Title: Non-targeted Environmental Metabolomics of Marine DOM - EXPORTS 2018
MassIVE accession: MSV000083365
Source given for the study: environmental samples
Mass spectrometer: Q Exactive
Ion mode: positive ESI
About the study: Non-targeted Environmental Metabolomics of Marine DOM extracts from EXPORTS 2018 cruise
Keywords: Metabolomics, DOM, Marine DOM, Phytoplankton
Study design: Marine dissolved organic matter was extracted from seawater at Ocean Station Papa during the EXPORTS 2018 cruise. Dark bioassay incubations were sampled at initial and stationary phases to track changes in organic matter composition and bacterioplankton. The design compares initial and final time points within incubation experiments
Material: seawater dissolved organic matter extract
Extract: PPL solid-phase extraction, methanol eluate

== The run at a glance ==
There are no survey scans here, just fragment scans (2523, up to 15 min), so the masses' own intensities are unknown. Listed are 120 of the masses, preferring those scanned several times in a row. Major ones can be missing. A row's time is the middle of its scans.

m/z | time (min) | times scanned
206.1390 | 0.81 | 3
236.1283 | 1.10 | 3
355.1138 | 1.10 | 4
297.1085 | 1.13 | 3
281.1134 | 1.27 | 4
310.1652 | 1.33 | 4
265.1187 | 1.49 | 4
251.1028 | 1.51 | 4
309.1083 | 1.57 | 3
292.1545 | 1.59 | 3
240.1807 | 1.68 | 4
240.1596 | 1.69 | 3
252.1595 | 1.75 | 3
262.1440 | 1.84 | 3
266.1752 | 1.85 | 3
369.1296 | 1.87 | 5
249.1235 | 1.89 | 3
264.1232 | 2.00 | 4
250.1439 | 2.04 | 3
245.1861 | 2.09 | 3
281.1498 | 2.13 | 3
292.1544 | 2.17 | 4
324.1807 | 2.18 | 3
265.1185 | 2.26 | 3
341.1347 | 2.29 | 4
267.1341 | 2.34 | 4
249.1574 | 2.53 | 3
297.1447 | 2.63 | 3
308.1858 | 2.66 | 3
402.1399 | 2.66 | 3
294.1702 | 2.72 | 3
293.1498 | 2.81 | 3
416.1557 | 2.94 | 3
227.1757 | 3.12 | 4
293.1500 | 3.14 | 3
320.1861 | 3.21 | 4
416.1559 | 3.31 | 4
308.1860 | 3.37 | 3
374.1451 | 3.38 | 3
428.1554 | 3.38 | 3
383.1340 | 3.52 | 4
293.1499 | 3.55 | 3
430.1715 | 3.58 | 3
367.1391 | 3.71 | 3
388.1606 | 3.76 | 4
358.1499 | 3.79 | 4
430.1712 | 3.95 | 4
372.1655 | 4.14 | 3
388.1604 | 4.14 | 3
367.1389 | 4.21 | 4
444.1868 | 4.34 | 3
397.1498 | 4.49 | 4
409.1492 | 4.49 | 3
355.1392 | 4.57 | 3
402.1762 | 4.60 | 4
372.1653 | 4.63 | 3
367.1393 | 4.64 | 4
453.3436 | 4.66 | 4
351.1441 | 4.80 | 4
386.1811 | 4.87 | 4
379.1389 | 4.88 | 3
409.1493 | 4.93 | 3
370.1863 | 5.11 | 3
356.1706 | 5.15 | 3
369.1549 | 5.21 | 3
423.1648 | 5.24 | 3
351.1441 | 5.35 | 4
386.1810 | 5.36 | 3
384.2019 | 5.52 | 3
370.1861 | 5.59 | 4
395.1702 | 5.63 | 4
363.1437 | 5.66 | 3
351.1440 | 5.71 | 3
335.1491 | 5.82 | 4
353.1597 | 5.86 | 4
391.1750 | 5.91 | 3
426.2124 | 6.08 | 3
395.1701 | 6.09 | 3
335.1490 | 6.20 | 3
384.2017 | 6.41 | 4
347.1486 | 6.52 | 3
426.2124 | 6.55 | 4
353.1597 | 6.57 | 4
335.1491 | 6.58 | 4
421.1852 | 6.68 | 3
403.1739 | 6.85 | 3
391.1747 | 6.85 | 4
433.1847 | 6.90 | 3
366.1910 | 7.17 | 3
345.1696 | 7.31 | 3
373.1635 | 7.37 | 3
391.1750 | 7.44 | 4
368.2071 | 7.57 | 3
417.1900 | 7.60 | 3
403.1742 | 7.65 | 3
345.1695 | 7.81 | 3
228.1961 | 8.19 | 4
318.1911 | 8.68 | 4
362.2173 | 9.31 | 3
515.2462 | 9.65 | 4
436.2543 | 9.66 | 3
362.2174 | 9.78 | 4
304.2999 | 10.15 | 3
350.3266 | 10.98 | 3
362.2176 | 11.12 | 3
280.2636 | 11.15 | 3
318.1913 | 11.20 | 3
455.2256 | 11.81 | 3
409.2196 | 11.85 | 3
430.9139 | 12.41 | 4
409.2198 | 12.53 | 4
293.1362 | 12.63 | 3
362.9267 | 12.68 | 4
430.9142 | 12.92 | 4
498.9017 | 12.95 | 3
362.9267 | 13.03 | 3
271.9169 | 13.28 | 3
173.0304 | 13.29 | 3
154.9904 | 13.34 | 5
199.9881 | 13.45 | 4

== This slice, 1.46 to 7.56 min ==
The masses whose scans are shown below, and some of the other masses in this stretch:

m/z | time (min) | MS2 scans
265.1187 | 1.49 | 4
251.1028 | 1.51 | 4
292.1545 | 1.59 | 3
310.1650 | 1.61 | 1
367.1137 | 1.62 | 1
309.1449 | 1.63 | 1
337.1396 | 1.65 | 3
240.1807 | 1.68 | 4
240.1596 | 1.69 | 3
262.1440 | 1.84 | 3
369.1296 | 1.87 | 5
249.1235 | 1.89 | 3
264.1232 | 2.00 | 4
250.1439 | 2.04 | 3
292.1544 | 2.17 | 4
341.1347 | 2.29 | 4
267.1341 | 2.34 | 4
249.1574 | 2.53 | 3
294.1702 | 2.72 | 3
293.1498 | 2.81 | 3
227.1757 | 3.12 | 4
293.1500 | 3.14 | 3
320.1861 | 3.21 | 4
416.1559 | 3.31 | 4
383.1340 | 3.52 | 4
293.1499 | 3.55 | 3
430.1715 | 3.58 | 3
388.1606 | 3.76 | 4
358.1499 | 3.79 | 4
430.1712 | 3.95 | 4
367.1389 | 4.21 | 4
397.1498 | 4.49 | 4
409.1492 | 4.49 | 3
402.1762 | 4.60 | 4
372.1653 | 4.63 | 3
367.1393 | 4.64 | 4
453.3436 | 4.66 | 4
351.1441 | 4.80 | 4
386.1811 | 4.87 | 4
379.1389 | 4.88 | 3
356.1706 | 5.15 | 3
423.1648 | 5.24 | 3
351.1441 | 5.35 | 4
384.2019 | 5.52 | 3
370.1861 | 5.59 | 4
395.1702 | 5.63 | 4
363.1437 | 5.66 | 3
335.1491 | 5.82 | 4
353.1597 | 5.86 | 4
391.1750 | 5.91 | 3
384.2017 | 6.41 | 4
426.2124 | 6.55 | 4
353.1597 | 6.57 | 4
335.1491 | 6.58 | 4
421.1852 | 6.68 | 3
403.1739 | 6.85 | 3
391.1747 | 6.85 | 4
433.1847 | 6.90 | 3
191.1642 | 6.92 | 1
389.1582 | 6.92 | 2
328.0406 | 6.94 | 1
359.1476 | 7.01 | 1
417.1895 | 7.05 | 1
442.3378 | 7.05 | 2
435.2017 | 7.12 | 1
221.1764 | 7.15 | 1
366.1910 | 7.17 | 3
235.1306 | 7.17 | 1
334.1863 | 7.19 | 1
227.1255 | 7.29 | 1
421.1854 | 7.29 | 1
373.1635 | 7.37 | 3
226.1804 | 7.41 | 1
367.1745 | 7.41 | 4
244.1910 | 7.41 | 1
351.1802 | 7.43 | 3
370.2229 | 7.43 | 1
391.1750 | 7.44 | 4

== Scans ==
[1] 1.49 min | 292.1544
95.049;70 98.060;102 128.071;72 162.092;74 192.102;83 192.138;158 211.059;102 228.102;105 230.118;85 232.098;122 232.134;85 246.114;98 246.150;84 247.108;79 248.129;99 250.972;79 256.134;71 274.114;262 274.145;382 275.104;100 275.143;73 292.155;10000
Ion C16H22NO4+, likely [M+H]+ of C16H21NO4; structure open. Confidence 0.72.
Fragment ions:
95.049: C6H7O+
98.060: C5H8NO+
128.071: C6H10NO2+
162.092: C10H12NO+
192.102: C11H14NO2+
192.138: C12H18NO+
228.102: C14H14NO2+
230.118: C14H16NO2+ (loss of C2H6O2)
232.134: C14H18NO2+ (loss of C2H4O2)
246.150: C15H20NO2+ (loss of CH2O2)
248.129: C14H18NO3+ (loss of C2H4O)
256.134: C16H18NO2+ (loss of 2 H2O)
292.155: C16H22NO4+ precursor
Possible structures for C16H21NO4 [M+H]+ (probability):
0.29 4-cyano-4-(3,4-dimethoxyphenyl)-5-methylhexanoic acid, COc1ccc(C(C#N)(CCC(=O)O)C(C)C)cc1OC
0.06 O=C1C=C2C(O)(CCCN3CCC4=CCC(O)CC423)CO1
0.03 CC(O)CC12C3CCCN1C=CC(=O)C2C1CC3OC1=O (in silico)
0.62 something else

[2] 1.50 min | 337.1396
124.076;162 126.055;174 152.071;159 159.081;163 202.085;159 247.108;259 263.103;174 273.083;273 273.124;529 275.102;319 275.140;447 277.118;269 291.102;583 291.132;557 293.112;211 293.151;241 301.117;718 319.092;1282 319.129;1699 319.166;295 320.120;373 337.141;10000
Ion formula probably C16H21N2O6+. Confidence 0.85.
Fragment ions:
124.076: C7H10NO+
126.055: C6H8NO2+
152.071: C8H10NO2+
159.081: C11H11O+
247.108: C13H15N2O3+ (loss of C3H6O3)
263.103: C13H15N2O4+ (loss of C3H6O2)
273.124: C15H17N2O3+ (loss of CH2O2 + H2O)
275.102: C14H15N2O4+ (loss of C2H6O2)
275.140: C15H19N2O3+ (loss of CH2O3)
277.118: C14H17N2O4+ (loss of C2H4O2)
293.112: C14H17N2O5+ (loss of C2H4O)
293.151: C15H21N2O4+ (loss of CO2)
319.129: C16H19N2O5+ (loss of H2O)
337.141: C16H21N2O6+ precursor

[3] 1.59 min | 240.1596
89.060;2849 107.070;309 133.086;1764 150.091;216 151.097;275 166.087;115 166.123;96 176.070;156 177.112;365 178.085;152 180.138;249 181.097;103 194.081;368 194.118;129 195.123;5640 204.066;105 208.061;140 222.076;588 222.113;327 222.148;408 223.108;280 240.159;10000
Composition C13H22NO3+; not identified further. A better scan would help confirm this.

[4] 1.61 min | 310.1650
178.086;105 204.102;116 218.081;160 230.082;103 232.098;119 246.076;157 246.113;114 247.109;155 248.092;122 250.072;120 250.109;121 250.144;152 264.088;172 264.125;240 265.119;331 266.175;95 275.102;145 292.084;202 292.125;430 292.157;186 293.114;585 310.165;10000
Composition C16H24NO5+; not identified further. Another ion of the same compound would help confirm this.

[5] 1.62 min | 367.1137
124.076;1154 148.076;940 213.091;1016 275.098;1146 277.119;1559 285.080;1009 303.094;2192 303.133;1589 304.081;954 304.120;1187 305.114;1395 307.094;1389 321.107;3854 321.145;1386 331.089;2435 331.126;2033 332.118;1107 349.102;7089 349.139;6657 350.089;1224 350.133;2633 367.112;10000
Mass differences fit C2H4O2 to 307.094. Small ions: 124.076 C7H10NO+. No confident formula. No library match.

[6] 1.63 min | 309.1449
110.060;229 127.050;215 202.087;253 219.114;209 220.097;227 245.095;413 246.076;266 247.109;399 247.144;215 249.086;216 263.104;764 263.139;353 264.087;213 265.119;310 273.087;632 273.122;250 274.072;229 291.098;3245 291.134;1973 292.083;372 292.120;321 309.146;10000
Composition C15H21N2O5+; not identified further.

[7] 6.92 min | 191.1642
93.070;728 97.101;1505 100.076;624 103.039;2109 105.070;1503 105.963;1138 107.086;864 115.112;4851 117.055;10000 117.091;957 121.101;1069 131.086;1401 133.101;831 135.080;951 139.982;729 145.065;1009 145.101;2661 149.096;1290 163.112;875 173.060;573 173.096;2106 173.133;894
Ion formula probably C10H23O3+.

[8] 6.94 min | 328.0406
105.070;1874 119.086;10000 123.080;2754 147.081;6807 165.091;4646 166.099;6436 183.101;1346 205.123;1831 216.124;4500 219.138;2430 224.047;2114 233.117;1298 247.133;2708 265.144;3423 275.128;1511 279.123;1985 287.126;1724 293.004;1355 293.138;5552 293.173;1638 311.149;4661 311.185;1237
Mass differences fit H2O + NH3 to 293.004. Small ions: 119.086 C9H11+, 105.070 C8H9+. Ranked ion formulas (unconfirmed): C14H15ClNO4S+ 0.15. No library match.

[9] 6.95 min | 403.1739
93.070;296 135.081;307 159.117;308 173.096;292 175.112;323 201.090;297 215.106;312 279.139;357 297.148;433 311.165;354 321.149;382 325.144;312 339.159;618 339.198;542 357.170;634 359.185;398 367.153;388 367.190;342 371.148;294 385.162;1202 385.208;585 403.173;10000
Ion formula probably C22H27O7+. Another ion of the same compound would help confirm this. Confidence 0.66.
Fragment ions:
93.070: C7H9+
135.081: C9H11O+
159.117: C12H15+
173.096: C12H13O+
175.112: C12H15O+
201.090: C13H13O2+
215.106: C14H15O2+
279.139: C19H19O2+
297.148: C19H21O3+
311.165: C20H23O3+ (loss of C2H4O4)
321.149: C21H21O3+
325.144: C20H21O4+ (loss of C2H6O3)
339.159: C21H23O4+ (loss of CH2O2 + H2O)
357.170: C21H25O5+ (loss of CH2O2)
359.185: C21H27O5+ (loss of CO2)
367.153: C22H23O5+ (loss of 2 H2O)
371.148: C21H23O6+ (loss of CH4O)
403.173: C22H27O7+ precursor

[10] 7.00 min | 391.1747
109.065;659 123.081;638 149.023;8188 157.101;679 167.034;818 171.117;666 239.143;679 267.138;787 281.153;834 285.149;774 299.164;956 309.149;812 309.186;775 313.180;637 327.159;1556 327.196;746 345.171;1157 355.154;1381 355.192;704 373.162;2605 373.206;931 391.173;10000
Ion C21H27O7+, likely [M+H]+ of C21H26O7; structure open. Confidence 0.80.
Fragment ions:
109.065: C7H9O+
149.023: C8H5O3+
157.101: C12H13+
167.034: C8H7O4+
171.117: C13H15+
239.143: C17H19O+
267.138: C18H19O2+
281.153: C19H21O2+
285.149: C18H21O3+
299.164: C19H23O3+ (loss of C2H4O4)
309.149: C20H21O3+
313.180: C20H25O3+ (loss of CH2O4)
327.159: C20H23O4+ (loss of CH2O2 + H2O)
345.171: C20H25O5+ (loss of CH2O2)
355.154: C21H23O5+ (loss of 2 H2O)
391.173: C21H27O7+ precursor

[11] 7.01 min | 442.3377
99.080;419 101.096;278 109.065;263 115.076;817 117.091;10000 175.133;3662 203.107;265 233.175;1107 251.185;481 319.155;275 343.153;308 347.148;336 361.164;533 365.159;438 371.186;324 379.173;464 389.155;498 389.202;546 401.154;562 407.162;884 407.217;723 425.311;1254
[M+NH4]+ of C21H44O8, probably PPG (7), CC(O)COC(C)COC(C)COC(C)COC(C)COC(C)COC(C)CO. Confidence 0.72. Likely class: Organooxygen compounds.
Fragment ions:
99.080: C6H11O+
115.076: C6H11O2+
117.091: C6H13O2+
175.133: C9H19O3+
233.175: C12H25O4+
251.185: C12H27O5+
425.311: C21H45O8+ (loss of NH3)
Possible structures for C21H44O8 [M+NH4]+ (probability):
0.72 PPG (7), CC(O)COC(C)COC(C)COC(C)COC(C)COC(C)COC(C)CO
0.04 CC(O)COCC(C)OCC(C)OCC(C)OCC(C)OCC(C)OCC(C)O
0.24 something else

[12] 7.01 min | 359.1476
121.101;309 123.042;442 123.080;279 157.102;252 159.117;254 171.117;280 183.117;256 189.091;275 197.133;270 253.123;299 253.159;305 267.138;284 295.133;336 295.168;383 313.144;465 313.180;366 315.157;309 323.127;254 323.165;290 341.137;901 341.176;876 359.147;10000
Mass differences fit H2O to 341.137, 2 H2O to 323.127, CO2 to 315.157, CH2O2 + H2O to 295.133. Small ions: 171.117 C13H15+, 159.117 C12H15+, 157.102 C12H13+, 121.101 C9H13+. No confident formula. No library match.

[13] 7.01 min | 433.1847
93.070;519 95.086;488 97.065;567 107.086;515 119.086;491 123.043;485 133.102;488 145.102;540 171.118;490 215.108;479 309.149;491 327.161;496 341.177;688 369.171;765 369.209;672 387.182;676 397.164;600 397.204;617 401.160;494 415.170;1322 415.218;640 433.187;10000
Ion C23H29O8+, likely [M+H]+ of C23H28O8; structure open. Confidence 0.73.
Fragment ions:
93.070: C7H9+
95.086: C7H11+
97.065: C6H9O+
107.086: C8H11+
119.086: C9H11+
133.102: C10H13+
145.102: C11H13+
171.118: C13H15+
215.108: C14H15O2+
309.149: C20H21O3+
369.171: C22H25O5+ (loss of CH2O2 + H2O)
397.164: C23H25O6+ (loss of 2 H2O)
401.160: C22H25O7+ (loss of CH4O)
433.187: C23H29O8+ precursor

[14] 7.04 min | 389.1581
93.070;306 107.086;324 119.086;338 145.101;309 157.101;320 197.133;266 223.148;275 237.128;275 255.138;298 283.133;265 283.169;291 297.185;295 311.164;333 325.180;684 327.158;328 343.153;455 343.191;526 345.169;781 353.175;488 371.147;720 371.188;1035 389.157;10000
Ion formula probably C19H26NaO7+. A better scan would help confirm this. Confidence 0.70.
Fragment ions:
93.070: C7H9+
107.086: C8H11+
119.086: C9H11+
145.101: C11H13+
157.101: C12H13+
197.133: C15H17+
223.148: C17H19+
237.128: C17H17O+
255.138: C17H19O2+
283.133: C18H19O3+
327.158: C18H24NaO4+ (loss of CH2O3)
371.147: C19H24NaO6+ (loss of H2O)
389.157: C19H26NaO7+ precursor

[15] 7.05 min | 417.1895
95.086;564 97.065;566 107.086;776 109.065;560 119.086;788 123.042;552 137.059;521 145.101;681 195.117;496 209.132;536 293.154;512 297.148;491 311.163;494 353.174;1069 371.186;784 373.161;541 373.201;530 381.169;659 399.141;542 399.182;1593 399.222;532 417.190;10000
Ion formula probably C23H29O7+. A better scan would help confirm this. Confidence 0.77.
Fragment ions:
95.086: C7H11+
97.065: C6H9O+
107.086: C8H11+
109.065: C7H9O+
119.086: C9H11+
145.101: C11H13+
195.117: C15H15+
209.132: C16H17+
293.154: C20H21O2+
311.163: C20H23O3+
353.174: C22H25O4+ (loss of CH2O2 + H2O)
371.186: C22H27O5+ (loss of CH2O2)
373.201: C22H29O5+ (loss of CO2)
381.169: C23H25O5+ (loss of 2 H2O)
399.182: C23H27O6+ (loss of H2O)
417.190: C23H29O7+ precursor

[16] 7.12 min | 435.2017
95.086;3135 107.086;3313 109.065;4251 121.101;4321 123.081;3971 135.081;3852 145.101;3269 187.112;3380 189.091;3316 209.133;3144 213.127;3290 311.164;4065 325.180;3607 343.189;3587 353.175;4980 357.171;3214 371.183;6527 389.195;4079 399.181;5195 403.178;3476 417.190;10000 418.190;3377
Ion C23H31O8+, likely [M+H]+ of C23H30O8; structure open. Confidence 0.83.
Fragment ions:
95.086: C7H11+
107.086: C8H11+
109.065: C7H9O+
121.101: C9H13+
135.081: C9H11O+
145.101: C11H13+
187.112: C13H15O+
189.091: C12H13O2+
209.133: C16H17+
213.127: C15H17O+
311.164: C20H23O3+
325.180: C21H25O3+
353.175: C22H25O4+
357.171: C21H25O5+ (loss of C2H6O3)
389.195: C22H29O6+ (loss of CH2O2)
399.181: C23H27O6+ (loss of 2 H2O)
417.190: C23H29O7+ (loss of H2O)

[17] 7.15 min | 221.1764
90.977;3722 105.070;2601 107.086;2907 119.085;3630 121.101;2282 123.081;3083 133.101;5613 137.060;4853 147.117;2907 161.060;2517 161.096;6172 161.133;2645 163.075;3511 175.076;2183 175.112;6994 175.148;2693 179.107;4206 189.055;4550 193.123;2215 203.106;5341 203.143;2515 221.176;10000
Small ions: 161.133 C12H17+, 147.117 C11H15+. No confident formula. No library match.

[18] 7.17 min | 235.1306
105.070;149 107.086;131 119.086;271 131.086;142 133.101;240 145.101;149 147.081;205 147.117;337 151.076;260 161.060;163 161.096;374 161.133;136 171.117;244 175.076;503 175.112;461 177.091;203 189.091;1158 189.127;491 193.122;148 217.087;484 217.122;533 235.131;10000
Ion C12H20NaO3+, likely [M+Na]+ of C12H20O3; structure open.

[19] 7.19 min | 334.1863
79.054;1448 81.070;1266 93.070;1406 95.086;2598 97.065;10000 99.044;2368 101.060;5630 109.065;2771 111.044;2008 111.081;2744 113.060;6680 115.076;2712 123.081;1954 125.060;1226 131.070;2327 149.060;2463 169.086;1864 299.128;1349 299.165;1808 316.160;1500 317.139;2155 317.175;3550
Ion formula probably C15H28NO7+. Confidence 0.64.
Fragment ions:
79.054: C6H7+
81.070: C6H9+
93.070: C7H9+
95.086: C7H11+
97.065: C6H9O+
99.044: C5H7O2+
101.060: C5H9O2+
109.065: C7H9O+
111.044: C6H7O2+
111.081: C7H11O+
113.060: C6H9O2+
115.076: C6H11O2+
125.060: C7H9O2+
131.070: C6H11O3+
149.060: C9H9O2+
169.086: C9H13O3+

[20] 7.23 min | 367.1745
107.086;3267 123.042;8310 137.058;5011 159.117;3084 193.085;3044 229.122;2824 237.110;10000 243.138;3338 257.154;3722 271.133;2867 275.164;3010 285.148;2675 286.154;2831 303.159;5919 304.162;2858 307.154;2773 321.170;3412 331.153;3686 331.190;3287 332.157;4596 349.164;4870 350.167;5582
Ion formula probably C19H27O7+. Confidence 0.75.
Fragment ions:
107.086: C8H11+
159.117: C12H15+
229.122: C15H17O2+
243.138: C16H19O2+
257.154: C17H21O2+
271.133: C17H19O3+
275.164: C17H23O3+ (loss of C2H4O4)
285.148: C18H21O3+
303.159: C18H23O4+ (loss of CH2O2 + H2O)
307.154: C17H23O5+ (loss of C2H4O2)
321.170: C18H25O5+ (loss of CH2O2)

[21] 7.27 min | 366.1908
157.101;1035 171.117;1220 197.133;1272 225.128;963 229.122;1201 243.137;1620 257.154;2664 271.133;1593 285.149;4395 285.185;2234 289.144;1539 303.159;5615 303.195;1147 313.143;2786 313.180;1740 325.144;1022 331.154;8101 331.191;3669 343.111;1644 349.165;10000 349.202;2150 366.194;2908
Ion C19H28NO6+, likely [M+NH4]+ of C19H24O6; structure open. Confidence 0.97.
Fragment ions:
157.101: C12H13+
171.117: C13H15+
197.133: C15H17+
225.128: C16H17O+
229.122: C15H17O2+
243.137: C16H19O2+
257.154: C17H21O2+
271.133: C17H19O3+
285.149: C18H21O3+
289.144: C17H21O4+ (loss of C2H7NO2)
303.159: C18H23O4+ (loss of CH5NO2)
313.143: C19H21O4+ (loss of 2 H2O + NH3)
331.154: C19H23O5+ (loss of H2O + NH3)
349.165: C19H25O6+ (loss of NH3)
366.194: C19H28NO6+ precursor

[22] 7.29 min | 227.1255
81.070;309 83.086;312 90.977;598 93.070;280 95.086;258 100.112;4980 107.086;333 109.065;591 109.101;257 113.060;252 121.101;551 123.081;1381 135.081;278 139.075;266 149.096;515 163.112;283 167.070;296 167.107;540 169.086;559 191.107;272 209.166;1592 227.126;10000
Ion formula probably C10H20NaO4+. This spectrum alone may not be enough to confirm it.

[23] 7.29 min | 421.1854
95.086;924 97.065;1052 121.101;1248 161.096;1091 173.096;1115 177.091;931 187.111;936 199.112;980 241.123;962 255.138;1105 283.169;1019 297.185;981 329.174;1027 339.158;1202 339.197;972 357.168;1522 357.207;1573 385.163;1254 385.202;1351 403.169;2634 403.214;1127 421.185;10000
Ion formula probably C22H29O8+. Confidence 0.82.
Fragment ions:
95.086: C7H11+
97.065: C6H9O+
121.101: C9H13+
161.096: C11H13O+
173.096: C12H13O+
177.091: C11H13O2+
187.111: C13H15O+
199.112: C14H15O+
241.123: C16H17O2+
255.138: C17H19O2+
283.169: C19H23O2+
297.185: C20H25O2+
329.174: C20H25O4+ (loss of C2H4O4)
339.158: C21H23O4+
421.185: C22H29O8+ precursor
Possible structures for C22H28O8 [M+H]+ (probability):
0.15 Castaneiolide, CCCCCC1CC2=C(C(=O)OC2=O)C(O)C(O)(CCCC)CC2=C1C(=O)OC2=O
0.85 something else

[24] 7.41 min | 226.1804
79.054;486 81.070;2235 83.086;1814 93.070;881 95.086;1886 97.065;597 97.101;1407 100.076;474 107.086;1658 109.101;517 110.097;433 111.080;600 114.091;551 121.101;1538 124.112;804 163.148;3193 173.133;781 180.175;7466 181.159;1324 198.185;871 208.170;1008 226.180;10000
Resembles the [M+H-H2O]+ spectrum of Brassylic acid (O=C(O)CCCCCCCCCCCC(=O)O, m/z 227.1642); the precursor differs by +HN -O. 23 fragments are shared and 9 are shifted. That gives C13H24NO2+. Reads as O replaced by NH (such as acid to amide). The scaffold is a hypothesis.
Fragment ions:
79.054: C6H7+
81.070: C6H9+
83.086: C6H11+
93.070: C7H9+
95.086: C7H11+
97.065: C6H9O+
97.101: C7H13+
100.076: C5H10NO+
107.086: C8H11+
109.101: C8H13+
110.097: C7H12N+
111.080: C7H11O+
114.091: C6H12NO+
121.101: C9H13+
124.112: C8H14N+
163.148: C12H19+ (loss of CH5NO2)
173.133: C13H17+ (loss of 2 H2O + NH3)
180.175: C12H22N+ (loss of CH2O2)
181.159: C12H21O+ (loss of CH3NO)
208.170: C13H22NO+ (loss of H2O)
226.180: C13H24NO2+ precursor

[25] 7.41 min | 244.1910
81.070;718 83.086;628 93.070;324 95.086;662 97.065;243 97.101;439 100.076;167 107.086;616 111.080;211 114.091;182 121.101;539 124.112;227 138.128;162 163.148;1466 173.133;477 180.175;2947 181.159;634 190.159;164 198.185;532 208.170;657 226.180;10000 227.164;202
Ion C13H26NO3+, likely [M+H]+ of C13H25NO3; structure open. Confidence 0.99. Likely class: Fatty Acyls.
Fragment ions:
81.070: C6H9+
83.086: C6H11+
95.086: C7H11+
97.101: C7H13+
107.086: C8H11+
121.101: C9H13+
163.148: C12H19+
173.133: C13H17+
180.175: C12H22N+ (loss of CH2O2 + H2O)
181.159: C12H21O+ (loss of CH5NO2)
198.185: C12H24NO+ (loss of CH2O2)
208.170: C13H22NO+ (loss of 2 H2O)
226.180: C13H24NO2+ (loss of H2O)
Possible structures for C13H25NO3 [M+H]+ (probability):
0.21 13-amino-13-oxotridecanoic acid, NC(=O)CCCCCCCCCCCC(=O)O (in silico)
0.79 something else

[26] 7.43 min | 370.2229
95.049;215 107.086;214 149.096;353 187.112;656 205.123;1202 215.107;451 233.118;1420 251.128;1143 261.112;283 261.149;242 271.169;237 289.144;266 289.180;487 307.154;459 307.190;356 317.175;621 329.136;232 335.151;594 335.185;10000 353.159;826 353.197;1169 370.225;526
Ion C19H32NO6+, likely [M+NH4]+ of C19H28O6; structure open. Confidence 0.97.
Fragment ions:
187.112: C13H15O+
205.123: C13H17O2+
251.128: C14H19O4+
289.180: C18H25O3+
307.154: C17H23O5+
317.175: C19H25O4+ (loss of 2 H2O + NH3)
335.185: C19H27O5+ (loss of H2O + NH3)
353.197: C19H29O6+ (loss of NH3)
370.225: C19H32NO6+ precursor

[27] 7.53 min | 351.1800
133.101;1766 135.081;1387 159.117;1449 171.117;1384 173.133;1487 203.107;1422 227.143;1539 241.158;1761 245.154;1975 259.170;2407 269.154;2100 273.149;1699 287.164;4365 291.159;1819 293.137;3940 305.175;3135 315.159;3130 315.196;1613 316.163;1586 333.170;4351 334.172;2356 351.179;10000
Ion C19H27O6+, likely [M+H]+ of C19H26O6; structure open. Confidence 0.95.
Fragment ions:
133.101: C10H13+
135.081: C9H11O+
159.117: C12H15+
171.117: C13H15+
173.133: C13H17+
203.107: C13H15O2+
227.143: C16H19O+
241.158: C17H21O+
245.154: C16H21O2+
259.170: C17H23O2+ (loss of C2H4O4)
269.154: C18H21O2+
273.149: C17H21O3+ (loss of C2H6O3)
287.164: C18H23O3+ (loss of CH2O2 + H2O)
291.159: C17H23O4+ (loss of C2H4O2)
305.175: C18H25O4+ (loss of CH2O2)
315.159: C19H23O4+ (loss of 2 H2O)
333.170: C19H25O5+ (loss of H2O)
351.179: C19H27O6+ precursor

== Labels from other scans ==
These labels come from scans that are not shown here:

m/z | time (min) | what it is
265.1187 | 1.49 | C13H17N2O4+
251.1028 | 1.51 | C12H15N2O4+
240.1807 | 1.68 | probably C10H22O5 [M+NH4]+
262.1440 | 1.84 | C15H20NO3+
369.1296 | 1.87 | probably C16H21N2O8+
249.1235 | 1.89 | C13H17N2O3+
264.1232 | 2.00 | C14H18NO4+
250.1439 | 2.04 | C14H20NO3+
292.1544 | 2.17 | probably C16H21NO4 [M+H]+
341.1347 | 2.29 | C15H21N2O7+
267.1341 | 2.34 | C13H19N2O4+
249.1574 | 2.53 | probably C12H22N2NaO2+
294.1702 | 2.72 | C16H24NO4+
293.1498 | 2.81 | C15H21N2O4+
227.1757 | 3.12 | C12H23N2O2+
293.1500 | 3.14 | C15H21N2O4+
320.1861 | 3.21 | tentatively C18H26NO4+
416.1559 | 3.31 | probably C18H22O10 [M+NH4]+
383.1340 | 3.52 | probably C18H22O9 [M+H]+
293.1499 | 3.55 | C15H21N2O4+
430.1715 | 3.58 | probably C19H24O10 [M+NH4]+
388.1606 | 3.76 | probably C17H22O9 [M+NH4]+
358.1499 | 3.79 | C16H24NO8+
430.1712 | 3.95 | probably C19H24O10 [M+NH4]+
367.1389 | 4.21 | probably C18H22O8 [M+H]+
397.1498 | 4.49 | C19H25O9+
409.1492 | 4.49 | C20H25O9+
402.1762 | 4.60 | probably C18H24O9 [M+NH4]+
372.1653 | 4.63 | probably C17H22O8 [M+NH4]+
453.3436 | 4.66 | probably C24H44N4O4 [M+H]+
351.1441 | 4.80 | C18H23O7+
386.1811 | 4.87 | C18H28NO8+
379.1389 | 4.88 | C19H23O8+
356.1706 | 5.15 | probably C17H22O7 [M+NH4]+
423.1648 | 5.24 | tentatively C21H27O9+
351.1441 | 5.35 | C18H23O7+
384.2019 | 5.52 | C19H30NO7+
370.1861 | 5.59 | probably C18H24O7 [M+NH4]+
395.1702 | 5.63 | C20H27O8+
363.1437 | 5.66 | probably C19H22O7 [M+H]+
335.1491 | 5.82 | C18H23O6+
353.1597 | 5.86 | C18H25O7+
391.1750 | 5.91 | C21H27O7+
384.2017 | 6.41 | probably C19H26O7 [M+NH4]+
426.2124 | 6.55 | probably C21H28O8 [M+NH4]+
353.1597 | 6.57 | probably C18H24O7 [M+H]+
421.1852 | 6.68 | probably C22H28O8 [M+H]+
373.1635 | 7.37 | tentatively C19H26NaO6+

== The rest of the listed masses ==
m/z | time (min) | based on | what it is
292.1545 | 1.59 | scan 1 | probably C16H21NO4 [M+H]+
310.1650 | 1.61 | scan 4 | probably C16H24NO5+
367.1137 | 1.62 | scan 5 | unassigned
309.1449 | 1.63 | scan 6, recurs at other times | probably C15H21N2O5+ (perhaps background, or a peak's tail)
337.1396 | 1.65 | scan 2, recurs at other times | tentatively C16H21N2O6+ (perhaps background, or a peak's tail)
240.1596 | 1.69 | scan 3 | probably C13H22NO3+
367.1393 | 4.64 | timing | probably [M+H-H2O]+ of the molecule that gives 402.1762 (C18H24O9)
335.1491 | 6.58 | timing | probably [M+H-H2O]+ of the molecule that gives 353.1597 (C18H24O7)
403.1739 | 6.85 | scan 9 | tentatively C22H27O7+
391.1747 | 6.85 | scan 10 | probably C21H26O7 [M+H]+
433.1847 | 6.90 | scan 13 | probably C23H28O8 [M+H]+
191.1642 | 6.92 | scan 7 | tentatively C10H23O3+
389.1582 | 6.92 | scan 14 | tentatively C19H26NaO7+
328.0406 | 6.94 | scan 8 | unassigned
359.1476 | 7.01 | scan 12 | unassigned
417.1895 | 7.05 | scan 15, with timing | probably [M+H-H2O]+ of the molecule that gives 435.2017 (C23H30O8)
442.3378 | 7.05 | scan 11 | likely PPG (7), C21H44O8 [M+NH4]+, usually a lab contaminant
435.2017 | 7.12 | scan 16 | probably C23H30O8 [M+H]+
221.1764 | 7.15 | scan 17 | unassigned
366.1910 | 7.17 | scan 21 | probably C19H24O6 [M+NH4]+
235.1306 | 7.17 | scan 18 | probably C12H20O3 [M+Na]+
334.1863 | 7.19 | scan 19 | tentatively C15H28NO7+
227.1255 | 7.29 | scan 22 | tentatively C10H20NaO4+
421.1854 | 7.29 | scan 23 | tentatively C22H29O8+
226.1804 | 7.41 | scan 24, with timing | probably [M+H-H2O]+ of the molecule that gives 244.1910 (C13H25NO3)
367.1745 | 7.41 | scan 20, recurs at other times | tentatively C19H27O7+ (perhaps background, or a peak's tail)
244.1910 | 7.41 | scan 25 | probably C13H25NO3 [M+H]+
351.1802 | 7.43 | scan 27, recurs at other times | probably C19H26O6 [M+H]+ (perhaps background, or a peak's tail)
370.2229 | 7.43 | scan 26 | probably C19H28O6 [M+NH4]+
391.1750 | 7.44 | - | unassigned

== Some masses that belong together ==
- At 4.60 min, 2 masses probably come from one molecule, C18H24O9: 402.1762 [M+NH4]+ and 367.1393 [M+H-H2O]+.
- At 6.57 min, 2 masses probably come from one molecule, C18H24O7: 353.1597 [M+H]+ and 335.1491 [M+H-H2O]+.
- At 7.12 min, 2 masses probably come from one molecule, C23H30O8: 435.2017 [M+H]+ and 417.1895 [M+H-H2O]+.
- At 7.41 min, 2 masses probably come from one molecule, C13H25NO3: 244.1910 [M+H]+ and 226.1804 [M+H-H2O]+.